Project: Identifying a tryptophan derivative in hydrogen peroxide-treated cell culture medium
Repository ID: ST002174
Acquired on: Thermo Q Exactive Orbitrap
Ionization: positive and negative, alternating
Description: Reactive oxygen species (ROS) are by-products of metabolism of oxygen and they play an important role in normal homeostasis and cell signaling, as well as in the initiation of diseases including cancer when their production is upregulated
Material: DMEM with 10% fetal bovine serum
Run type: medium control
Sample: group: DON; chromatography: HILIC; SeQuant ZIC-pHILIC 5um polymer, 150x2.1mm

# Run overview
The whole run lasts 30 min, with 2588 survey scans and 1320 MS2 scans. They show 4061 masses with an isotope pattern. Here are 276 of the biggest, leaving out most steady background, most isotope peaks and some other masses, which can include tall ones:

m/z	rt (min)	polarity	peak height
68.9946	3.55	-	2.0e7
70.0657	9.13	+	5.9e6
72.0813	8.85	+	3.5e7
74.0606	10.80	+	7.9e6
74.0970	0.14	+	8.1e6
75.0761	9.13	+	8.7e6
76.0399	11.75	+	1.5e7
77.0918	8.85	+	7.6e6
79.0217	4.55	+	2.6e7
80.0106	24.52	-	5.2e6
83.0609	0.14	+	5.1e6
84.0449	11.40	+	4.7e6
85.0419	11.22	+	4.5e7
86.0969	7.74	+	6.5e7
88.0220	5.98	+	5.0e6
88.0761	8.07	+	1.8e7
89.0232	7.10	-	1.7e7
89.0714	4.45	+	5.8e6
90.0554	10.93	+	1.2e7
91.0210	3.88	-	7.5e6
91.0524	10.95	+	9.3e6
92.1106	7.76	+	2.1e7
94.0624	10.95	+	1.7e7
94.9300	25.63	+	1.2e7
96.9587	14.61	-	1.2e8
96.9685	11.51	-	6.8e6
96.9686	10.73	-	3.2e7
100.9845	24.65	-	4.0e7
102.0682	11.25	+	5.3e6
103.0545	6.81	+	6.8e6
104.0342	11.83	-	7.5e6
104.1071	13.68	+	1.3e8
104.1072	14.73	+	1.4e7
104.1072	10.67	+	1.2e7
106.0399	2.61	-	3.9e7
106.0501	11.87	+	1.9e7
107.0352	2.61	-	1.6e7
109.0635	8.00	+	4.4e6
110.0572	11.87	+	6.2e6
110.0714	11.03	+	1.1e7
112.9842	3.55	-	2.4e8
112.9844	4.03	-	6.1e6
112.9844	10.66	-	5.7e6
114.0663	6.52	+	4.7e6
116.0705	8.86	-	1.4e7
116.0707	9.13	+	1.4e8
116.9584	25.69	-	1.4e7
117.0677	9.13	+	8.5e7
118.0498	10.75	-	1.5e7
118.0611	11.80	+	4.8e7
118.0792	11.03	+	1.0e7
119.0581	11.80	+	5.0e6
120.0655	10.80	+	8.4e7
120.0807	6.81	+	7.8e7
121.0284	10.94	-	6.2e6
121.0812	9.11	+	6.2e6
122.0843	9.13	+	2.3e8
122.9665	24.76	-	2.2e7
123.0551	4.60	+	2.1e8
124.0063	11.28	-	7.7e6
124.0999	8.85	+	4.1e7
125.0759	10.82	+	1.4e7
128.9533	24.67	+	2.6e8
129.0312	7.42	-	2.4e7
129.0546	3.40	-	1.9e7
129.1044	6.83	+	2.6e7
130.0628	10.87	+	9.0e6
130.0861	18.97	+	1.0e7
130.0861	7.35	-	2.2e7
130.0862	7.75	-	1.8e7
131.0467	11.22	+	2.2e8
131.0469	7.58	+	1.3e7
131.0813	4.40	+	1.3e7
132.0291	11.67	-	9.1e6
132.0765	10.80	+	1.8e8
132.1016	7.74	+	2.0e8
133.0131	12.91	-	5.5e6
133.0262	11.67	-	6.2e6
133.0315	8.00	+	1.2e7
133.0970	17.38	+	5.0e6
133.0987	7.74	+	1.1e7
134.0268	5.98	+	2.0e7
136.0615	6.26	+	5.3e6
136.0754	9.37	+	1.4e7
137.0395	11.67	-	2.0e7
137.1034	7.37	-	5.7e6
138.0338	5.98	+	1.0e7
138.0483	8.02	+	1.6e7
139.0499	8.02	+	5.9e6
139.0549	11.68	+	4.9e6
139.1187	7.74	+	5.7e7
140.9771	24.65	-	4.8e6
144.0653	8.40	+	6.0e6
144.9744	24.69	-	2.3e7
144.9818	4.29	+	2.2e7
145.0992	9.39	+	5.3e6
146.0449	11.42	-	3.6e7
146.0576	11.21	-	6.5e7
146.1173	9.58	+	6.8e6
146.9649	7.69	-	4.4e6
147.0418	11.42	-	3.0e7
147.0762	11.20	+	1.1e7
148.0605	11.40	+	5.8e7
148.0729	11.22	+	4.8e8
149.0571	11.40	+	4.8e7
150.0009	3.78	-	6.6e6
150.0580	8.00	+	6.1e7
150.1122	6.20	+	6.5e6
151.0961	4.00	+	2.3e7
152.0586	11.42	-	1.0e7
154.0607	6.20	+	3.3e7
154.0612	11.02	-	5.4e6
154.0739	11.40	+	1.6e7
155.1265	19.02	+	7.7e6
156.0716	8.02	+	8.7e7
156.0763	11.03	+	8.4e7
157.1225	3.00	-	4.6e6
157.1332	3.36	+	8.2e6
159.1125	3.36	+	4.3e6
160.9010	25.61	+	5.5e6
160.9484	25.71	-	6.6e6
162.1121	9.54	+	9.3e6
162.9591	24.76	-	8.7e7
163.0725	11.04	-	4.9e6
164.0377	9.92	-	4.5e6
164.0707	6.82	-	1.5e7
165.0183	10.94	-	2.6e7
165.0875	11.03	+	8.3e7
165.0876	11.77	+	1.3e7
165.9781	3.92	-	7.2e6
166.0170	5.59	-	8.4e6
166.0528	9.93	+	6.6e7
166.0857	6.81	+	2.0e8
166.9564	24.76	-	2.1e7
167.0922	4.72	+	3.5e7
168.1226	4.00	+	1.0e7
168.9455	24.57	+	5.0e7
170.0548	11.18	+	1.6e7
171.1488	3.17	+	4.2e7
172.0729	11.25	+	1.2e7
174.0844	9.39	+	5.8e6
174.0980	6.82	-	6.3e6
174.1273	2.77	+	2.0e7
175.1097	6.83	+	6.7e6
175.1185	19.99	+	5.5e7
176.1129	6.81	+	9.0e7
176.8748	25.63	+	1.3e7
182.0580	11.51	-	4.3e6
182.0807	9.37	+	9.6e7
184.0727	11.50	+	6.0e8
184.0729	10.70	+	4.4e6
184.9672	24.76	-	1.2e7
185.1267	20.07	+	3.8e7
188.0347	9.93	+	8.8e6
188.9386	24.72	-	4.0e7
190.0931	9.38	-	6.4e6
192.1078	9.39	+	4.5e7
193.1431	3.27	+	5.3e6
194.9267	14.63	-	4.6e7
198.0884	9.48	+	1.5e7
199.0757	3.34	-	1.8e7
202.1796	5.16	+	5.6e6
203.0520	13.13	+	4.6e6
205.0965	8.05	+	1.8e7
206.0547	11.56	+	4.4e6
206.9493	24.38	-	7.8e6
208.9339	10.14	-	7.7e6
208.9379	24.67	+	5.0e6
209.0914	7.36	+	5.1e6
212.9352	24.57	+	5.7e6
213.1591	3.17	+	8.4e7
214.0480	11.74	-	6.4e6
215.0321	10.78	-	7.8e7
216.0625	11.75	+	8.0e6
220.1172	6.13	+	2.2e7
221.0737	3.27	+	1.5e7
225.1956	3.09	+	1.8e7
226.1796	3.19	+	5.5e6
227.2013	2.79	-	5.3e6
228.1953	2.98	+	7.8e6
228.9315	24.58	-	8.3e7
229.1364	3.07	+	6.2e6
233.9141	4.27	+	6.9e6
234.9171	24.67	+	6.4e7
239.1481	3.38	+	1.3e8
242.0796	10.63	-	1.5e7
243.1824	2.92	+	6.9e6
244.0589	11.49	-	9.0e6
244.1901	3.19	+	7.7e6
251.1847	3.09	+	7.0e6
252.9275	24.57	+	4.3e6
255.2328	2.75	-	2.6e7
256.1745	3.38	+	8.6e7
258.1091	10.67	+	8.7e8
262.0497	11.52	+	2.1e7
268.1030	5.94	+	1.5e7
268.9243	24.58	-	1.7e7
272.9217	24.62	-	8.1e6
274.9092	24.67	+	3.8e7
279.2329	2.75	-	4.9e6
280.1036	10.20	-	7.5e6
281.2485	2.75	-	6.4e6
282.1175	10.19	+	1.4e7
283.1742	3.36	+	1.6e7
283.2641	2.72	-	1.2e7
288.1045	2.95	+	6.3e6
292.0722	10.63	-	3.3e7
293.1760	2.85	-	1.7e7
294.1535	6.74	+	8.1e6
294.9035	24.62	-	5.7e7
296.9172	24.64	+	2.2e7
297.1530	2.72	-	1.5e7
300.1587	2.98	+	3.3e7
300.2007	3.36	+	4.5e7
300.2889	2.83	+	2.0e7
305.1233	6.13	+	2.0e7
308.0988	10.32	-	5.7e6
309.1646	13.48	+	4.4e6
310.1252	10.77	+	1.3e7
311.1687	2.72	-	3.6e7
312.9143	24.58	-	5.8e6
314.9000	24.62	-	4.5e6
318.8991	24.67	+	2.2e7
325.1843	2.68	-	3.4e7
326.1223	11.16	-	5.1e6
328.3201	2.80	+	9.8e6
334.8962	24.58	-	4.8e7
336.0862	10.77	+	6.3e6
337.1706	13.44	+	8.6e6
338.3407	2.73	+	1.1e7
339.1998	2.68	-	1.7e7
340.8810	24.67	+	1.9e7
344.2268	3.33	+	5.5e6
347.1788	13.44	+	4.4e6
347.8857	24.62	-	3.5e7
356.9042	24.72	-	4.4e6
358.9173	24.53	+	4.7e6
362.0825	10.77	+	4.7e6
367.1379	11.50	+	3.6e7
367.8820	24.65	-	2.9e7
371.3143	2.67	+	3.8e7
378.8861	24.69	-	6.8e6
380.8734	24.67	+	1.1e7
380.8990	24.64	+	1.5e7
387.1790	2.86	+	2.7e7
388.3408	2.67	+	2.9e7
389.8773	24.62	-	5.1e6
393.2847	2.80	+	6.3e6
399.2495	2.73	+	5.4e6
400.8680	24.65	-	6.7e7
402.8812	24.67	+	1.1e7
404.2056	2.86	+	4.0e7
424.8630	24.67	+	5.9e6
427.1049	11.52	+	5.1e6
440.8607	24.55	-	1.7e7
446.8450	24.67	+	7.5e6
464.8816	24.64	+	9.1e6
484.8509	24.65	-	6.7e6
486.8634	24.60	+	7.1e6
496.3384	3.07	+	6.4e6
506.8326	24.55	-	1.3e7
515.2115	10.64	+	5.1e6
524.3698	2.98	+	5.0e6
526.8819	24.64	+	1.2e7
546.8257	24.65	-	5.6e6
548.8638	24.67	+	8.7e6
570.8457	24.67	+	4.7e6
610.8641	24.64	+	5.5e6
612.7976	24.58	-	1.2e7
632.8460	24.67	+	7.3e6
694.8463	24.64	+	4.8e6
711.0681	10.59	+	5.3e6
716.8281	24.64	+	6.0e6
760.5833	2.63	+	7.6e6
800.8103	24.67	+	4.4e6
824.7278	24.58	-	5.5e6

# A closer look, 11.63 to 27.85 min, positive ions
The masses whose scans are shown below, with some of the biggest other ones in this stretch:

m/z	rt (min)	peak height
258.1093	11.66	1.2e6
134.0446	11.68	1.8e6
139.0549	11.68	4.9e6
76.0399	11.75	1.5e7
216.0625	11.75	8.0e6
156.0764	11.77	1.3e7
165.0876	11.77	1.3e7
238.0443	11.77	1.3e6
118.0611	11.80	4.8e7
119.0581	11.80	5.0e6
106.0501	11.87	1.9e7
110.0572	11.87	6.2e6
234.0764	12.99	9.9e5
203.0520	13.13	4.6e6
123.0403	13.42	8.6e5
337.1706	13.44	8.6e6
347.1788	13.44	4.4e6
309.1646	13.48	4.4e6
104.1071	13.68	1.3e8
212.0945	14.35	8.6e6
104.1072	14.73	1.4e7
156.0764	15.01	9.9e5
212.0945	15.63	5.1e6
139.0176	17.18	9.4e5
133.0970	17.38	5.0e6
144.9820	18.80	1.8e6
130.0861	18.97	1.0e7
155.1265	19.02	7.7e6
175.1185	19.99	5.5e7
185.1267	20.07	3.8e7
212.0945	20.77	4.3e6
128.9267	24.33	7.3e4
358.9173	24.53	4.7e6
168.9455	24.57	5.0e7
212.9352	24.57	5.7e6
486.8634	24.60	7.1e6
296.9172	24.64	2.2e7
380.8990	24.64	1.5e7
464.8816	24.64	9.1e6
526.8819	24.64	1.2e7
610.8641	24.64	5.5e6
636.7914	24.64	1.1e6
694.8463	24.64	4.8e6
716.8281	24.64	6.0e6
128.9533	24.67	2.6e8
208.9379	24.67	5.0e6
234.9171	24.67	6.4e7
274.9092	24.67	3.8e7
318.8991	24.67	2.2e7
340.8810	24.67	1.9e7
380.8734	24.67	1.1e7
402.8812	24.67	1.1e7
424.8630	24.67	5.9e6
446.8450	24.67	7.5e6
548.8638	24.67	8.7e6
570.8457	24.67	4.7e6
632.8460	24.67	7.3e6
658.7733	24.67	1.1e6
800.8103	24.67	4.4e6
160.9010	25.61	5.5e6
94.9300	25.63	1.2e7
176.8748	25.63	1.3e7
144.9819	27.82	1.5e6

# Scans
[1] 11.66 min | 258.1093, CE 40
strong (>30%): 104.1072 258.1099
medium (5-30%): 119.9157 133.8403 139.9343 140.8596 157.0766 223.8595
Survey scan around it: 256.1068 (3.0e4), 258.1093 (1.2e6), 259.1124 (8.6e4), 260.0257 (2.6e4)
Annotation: Best ion formula, uncertain: C8H21NO6P+.

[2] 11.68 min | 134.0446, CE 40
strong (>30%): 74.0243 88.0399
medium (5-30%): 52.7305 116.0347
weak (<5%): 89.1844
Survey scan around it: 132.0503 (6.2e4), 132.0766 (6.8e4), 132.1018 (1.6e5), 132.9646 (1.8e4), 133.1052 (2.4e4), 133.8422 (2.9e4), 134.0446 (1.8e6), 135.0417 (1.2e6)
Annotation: [M+H]+ of C4H7NO4: Aspartic acid, NC(CC(=O)O)C(=O)O. Class: Carboxylic acids and derivatives.
Peak formulas, by exact mass: m/z 74.0243 C2H4NO2+ (loss of C2H4O2); m/z 88.0399 C3H6NO2+ (loss of CH2O2); m/z 116.0347 C4H6NO3+ (loss of H2O)
Structure candidates for C4H7NO4 [M+H]+, most likely first: 97% Aspartic acid, NC(CC(=O)O)C(=O)O; 3% something else

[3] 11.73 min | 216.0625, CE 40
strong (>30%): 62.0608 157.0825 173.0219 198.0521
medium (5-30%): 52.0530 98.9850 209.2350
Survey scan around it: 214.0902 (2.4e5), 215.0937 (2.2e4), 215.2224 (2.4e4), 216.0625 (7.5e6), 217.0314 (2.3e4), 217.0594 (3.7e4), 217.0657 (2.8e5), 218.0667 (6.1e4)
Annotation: [M+H]+ of C5H14NO6P, probably glycerol-3-phosphoethanolamine, NCCOP(=O)(O)OCC(O)CO. This scan alone may not settle the call.
Peak formulas, by exact mass: m/z 62.0608 C2H8NO+ (loss of C3H7O5P); m/z 98.9850 H4O4P+ (loss of C5H11NO2); m/z 173.0219 C3H10O6P+ (loss of C2H5N)
Structure candidates for C5H14NO6P [M+H]+, most likely first: 72% glycerol-3-phosphoethanolamine, NCCOP(=O)(O)OCC(O)CO; 28% something else

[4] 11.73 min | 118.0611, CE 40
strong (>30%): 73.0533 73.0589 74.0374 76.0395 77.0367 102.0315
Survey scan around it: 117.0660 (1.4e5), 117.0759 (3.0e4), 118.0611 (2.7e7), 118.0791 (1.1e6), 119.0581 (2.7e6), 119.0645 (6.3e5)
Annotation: The ion is C3H8N3O2+. This scan alone may not settle the call. Some main peaks are unassigned, so the spectrum may be mixed.

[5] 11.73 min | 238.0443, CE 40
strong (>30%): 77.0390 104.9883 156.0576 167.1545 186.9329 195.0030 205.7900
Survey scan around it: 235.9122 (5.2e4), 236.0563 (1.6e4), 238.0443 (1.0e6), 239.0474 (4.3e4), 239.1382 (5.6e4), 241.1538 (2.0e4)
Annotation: Comes out with scan 3, and the two masses fit one molecule, C5H14NO6P, as [M+H]+ there and [M+Na]+ here. The ion is then C5H14NNaO6P+.

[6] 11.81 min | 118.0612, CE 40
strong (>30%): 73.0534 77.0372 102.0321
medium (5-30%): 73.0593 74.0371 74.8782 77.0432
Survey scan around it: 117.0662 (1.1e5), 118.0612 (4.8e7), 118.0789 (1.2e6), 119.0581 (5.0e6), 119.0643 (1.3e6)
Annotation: The ion is C3H8N3O2+. This scan alone may not settle the call. Some main peaks are unassigned, so the spectrum may be mixed.

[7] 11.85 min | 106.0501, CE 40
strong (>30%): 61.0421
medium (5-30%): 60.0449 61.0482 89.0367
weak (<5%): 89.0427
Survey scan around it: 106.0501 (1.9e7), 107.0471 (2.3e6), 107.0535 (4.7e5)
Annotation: The ion is C3H8NO3+. This scan alone may not settle the call. Some main peaks are unassigned, so the spectrum may be mixed.

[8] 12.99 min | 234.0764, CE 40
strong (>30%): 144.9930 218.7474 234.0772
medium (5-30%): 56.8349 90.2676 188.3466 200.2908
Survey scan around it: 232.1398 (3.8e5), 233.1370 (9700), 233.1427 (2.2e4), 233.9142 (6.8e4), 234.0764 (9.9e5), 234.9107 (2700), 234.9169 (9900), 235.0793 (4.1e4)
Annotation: The ion is C7H17NNaO4S+. This ion alone may not settle the call.

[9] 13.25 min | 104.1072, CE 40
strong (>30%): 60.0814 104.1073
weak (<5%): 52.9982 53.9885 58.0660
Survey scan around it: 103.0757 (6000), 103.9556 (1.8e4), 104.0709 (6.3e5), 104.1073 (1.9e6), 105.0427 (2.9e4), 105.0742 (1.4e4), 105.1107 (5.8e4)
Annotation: [M]+ of C5H14NO, probably Choline, C[N+](C)(C)CCO. This scan alone may not settle the call.
Peak formulas, by exact mass: m/z 58.0660 C3H8N+ dimethyliminium; m/z 60.0814 C3H10N+ protonated trimethylamine; m/z 104.1073 precursor
Structure candidates for C5H14NO [M]+, most likely first: 87% Choline, C[N+](C)(C)CCO; 13% something else

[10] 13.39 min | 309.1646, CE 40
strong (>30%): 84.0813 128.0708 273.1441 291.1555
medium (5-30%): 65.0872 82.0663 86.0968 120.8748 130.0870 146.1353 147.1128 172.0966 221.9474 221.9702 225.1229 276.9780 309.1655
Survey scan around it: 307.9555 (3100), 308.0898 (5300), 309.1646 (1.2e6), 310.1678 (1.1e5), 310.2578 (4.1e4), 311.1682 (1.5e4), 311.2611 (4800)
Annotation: [M+H]+ of C12H24N2O7; best candidate, uncertain: fructosyl-lysine, NC(CCCCNCC(=O)C(O)C(O)C(O)CO)C(=O)O. Class: Carboxylic acids and derivatives.
Peak formulas, by exact mass: m/z 82.0663 C5H8N+; m/z 84.0813 C5H10N+; m/z 86.0968 C5H12N+; m/z 128.0708 C6H10NO2+ (loss of C6H15NO5); m/z 130.0870 C6H12NO2+ (loss of C6H13NO5); m/z 147.1128 C6H15N2O2+ (loss of C6H10O5); m/z 172.0966 C8H14NO3+ (loss of C4H11NO4); m/z 291.1555 C12H23N2O6+ (loss of H2O); m/z 309.1655 precursor
Structure candidates for C12H24N2O7 [M+H]+, most likely first: 66% fructosyl-lysine, NC(CCCCNCC(=O)C(O)C(O)C(O)CO)C(=O)O; 34% something else

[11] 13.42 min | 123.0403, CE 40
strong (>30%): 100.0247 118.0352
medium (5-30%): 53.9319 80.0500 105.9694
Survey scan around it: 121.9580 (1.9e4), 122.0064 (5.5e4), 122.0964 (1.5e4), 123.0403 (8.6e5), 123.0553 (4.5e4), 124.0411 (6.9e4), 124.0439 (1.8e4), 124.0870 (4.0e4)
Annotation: Likely magnesium adduct ion: MgC4H7N2O+. This scan alone may not settle the call.

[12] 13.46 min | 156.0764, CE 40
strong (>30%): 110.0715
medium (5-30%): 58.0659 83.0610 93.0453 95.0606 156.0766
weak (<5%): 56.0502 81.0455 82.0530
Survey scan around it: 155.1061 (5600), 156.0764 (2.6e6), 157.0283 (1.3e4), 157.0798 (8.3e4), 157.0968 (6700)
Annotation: C6H9N3O2, seen as [M+H]+. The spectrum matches histidine, NC(Cc1cnc[nH]1)C(=O)O (MSI level 2). Belongs to Carboxylic acids and derivatives.
Peak formulas, by exact mass: m/z 56.0502 C3H6N+ (loss of C3H4N2O2); m/z 81.0455 C4H5N2+ (piece *Cc1cnc[nH]1); m/z 83.0610 C4H7N2+ (piece *Cc1cnc[nH]1); m/z 93.0453 C5H5N2+ (loss of CH5NO2); m/z 95.0606 C5H7N2+ (loss of CH3NO2); m/z 110.0715 C5H8N3+ histidine immonium; m/z 156.0766 precursor

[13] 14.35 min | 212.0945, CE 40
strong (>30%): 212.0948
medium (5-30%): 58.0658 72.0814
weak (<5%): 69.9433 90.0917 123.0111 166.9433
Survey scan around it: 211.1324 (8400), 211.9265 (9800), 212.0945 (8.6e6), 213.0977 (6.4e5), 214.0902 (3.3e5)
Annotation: The ion is C7H18NO4S+. Class: Organic sulfonic acids and derivatives.
Peak formulas, by exact mass: m/z 58.0658 C3H8N+ (loss of C4H10O4S); m/z 72.0814 C4H10N+ (loss of C3H8O4S); m/z 90.0917 C4H12NO+ (loss of C3H6O3S); m/z 123.0111 C3H7O3S+ (loss of C4H11NO); m/z 212.0948 precursor

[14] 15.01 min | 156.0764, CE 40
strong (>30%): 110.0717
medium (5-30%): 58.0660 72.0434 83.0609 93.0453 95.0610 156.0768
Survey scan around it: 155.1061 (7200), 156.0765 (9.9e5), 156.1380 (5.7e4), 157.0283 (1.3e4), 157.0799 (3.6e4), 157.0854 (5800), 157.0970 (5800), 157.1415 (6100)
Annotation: Likely histidine, NC(Cc1c[nH]cn1)C(=O)O or a close isomer (C6H9N3O2, [M+H]+). Class: Carboxylic acids and derivatives.
Peak formulas, by exact mass: m/z 58.0660 C3H8N+ (loss of C3H2N2O2); m/z 83.0609 C4H7N2+ (loss of C2H3NO2); m/z 93.0453 C5H5N2+ (loss of CH5NO2); m/z 95.0610 C5H7N2+ (loss of CH3NO2); m/z 110.0717 C5H8N3+ (loss of CH2O2); m/z 156.0768 precursor
Structure candidates for C6H9N3O2 [M+H]+, most likely first: 44% histidine, NC(Cc1c[nH]cn1)C(=O)O; 56% something else

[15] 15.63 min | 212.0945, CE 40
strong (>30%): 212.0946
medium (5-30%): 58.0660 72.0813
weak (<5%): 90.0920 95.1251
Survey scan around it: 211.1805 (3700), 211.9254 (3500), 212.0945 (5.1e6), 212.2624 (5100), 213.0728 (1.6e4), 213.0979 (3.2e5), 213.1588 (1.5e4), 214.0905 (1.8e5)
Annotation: The ion is C7H18NO4S+. Class: Organic sulfonic acids and derivatives.
Peak formulas, by exact mass: m/z 58.0660 C3H8N+ (loss of C4H10O4S); m/z 72.0813 C4H10N+ (loss of C3H8O4S); m/z 90.0920 C4H12NO+ (loss of C3H6O3S); m/z 212.0946 precursor
Structure candidates for C7H17NO4S [M+H]+, most likely first: 28% C[N+](C)(CCO)CCCS(=O)(=O)[O-]; 72% something else

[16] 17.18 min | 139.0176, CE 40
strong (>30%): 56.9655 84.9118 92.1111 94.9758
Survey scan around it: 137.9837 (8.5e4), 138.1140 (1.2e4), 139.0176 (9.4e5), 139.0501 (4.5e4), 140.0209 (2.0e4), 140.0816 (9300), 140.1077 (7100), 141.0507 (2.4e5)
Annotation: Likely inorganic or metal-containing ion.

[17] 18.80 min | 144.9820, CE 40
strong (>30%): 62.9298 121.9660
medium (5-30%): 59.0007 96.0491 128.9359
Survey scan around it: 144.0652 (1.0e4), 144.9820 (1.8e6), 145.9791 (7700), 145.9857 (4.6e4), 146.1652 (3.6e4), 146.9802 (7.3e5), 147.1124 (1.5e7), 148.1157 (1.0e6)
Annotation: Likely inorganic or metal-containing ion.

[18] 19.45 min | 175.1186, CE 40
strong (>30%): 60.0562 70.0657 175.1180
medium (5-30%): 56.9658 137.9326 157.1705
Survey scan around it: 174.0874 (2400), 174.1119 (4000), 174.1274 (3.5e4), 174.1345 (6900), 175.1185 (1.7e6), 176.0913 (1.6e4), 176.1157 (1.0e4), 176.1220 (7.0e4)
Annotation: Tentative formulas, best first: C6H15N4O2+ 0.41. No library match.

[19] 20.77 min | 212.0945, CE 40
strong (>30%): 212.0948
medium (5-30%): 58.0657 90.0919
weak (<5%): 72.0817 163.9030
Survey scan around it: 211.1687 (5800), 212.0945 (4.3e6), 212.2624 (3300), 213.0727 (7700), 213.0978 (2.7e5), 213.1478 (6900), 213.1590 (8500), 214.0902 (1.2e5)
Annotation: The ion is C7H18NO4S+. Class: Organic sulfonic acids and derivatives.
Peak formulas, by exact mass: m/z 58.0657 C3H8N+ (loss of C4H10O4S); m/z 72.0817 C4H10N+ (loss of C3H8O4S); m/z 90.0919 C4H12NO+ (loss of C3H6O3S); m/z 212.0948 precursor
Structure candidates for C7H17NO4S [M+H]+, most likely first: 28% C[N+](C)(CCO)CCCS(=O)(=O)[O-]; 72% something else

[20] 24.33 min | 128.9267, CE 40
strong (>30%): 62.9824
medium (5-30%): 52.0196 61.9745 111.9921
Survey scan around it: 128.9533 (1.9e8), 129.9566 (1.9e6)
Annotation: Likely inorganic or metal-containing ion. The spectrum may be mixed.

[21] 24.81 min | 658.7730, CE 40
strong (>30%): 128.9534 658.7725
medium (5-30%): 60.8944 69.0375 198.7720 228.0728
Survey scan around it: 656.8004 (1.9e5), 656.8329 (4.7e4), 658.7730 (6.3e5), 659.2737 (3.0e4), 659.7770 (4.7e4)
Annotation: Likely inorganic or metal-containing ion.

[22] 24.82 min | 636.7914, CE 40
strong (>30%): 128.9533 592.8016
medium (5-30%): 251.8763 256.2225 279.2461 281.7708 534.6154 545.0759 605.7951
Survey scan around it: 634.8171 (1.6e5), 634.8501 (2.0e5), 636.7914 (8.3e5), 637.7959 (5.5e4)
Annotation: Likely inorganic or metal-containing ion.

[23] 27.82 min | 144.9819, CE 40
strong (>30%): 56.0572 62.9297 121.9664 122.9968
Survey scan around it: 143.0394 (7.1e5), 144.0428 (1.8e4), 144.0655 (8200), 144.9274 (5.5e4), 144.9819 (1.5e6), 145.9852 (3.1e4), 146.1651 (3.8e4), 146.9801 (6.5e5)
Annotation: Likely inorganic or metal-containing ion.

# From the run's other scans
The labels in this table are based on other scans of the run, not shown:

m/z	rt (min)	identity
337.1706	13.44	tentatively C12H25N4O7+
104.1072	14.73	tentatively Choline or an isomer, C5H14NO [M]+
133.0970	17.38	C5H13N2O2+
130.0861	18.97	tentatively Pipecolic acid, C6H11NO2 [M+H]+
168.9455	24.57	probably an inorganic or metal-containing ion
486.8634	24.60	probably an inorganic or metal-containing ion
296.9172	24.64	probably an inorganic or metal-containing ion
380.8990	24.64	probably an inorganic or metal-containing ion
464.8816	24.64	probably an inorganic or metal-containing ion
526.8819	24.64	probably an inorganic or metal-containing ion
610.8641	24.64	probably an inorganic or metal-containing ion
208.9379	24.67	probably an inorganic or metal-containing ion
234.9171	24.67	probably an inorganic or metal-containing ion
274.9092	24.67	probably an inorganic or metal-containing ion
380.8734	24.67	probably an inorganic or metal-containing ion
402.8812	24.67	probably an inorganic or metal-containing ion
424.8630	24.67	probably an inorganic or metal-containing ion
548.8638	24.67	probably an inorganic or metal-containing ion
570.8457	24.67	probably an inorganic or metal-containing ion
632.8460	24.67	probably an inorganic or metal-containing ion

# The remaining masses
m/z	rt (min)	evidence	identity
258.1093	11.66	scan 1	tentatively C8H21NO6P+
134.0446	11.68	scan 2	Aspartic acid, C4H7NO4 [M+H]+
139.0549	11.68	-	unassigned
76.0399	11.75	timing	probably an in-source fragment of the molecule that gives 118.0611 (C3H8N3O2+)
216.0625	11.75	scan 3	likely glycerol-3-phosphoethanolamine, C5H14NO6P [M+H]+
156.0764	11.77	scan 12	putatively histidine, C6H9N3O2 [M+H]+
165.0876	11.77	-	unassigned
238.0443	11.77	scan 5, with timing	probably [M+Na]+ of the molecule that gives 216.0625 (likely glycerol-3-phosphoethanolamine)
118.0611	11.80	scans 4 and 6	probably C3H8N3O2+ (the spectrum may be mixed)
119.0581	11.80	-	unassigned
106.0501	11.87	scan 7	probably C3H8NO3+ (the spectrum may be mixed)
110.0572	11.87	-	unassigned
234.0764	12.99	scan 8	probably C7H17NNaO4S+
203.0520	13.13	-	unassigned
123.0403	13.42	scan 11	probably a magnesium adduct ion
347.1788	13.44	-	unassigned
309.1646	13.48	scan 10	tentatively fructosyl-lysine, C12H24N2O7 [M+H]+
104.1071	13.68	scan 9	likely Choline, C5H14NO [M]+
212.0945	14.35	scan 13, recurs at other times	C7H18NO4S+ (perhaps background, or a peak's tail)
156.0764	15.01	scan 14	likely histidine or an isomer, C6H9N3O2 [M+H]+
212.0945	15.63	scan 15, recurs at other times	C7H18NO4S+ (perhaps background, or a peak's tail)
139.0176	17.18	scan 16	probably an inorganic or metal-containing ion
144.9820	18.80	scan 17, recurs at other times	probably an inorganic or metal-containing ion (perhaps background, or a peak's tail)
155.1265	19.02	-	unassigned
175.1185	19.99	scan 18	unassigned
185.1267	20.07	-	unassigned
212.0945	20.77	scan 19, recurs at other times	C7H18NO4S+ (perhaps background, or a peak's tail)
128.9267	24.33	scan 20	probably an inorganic or metal-containing ion
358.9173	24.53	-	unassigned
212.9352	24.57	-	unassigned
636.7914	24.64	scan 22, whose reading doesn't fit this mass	unassigned
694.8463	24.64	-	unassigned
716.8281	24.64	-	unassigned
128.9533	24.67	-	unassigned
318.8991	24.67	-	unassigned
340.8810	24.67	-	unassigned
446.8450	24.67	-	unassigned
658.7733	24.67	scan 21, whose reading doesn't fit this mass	unassigned
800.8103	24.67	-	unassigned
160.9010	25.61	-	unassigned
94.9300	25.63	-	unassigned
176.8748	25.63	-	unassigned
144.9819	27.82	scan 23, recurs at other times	probably an inorganic or metal-containing ion (perhaps background, or a peak's tail)

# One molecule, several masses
- At 11.75 min, 2 masses probably come from one molecule, likely glycerol-3-phosphoethanolamine (C5H14NO6P): 216.0625 [M+H]+ and 238.0443 [M+Na]+.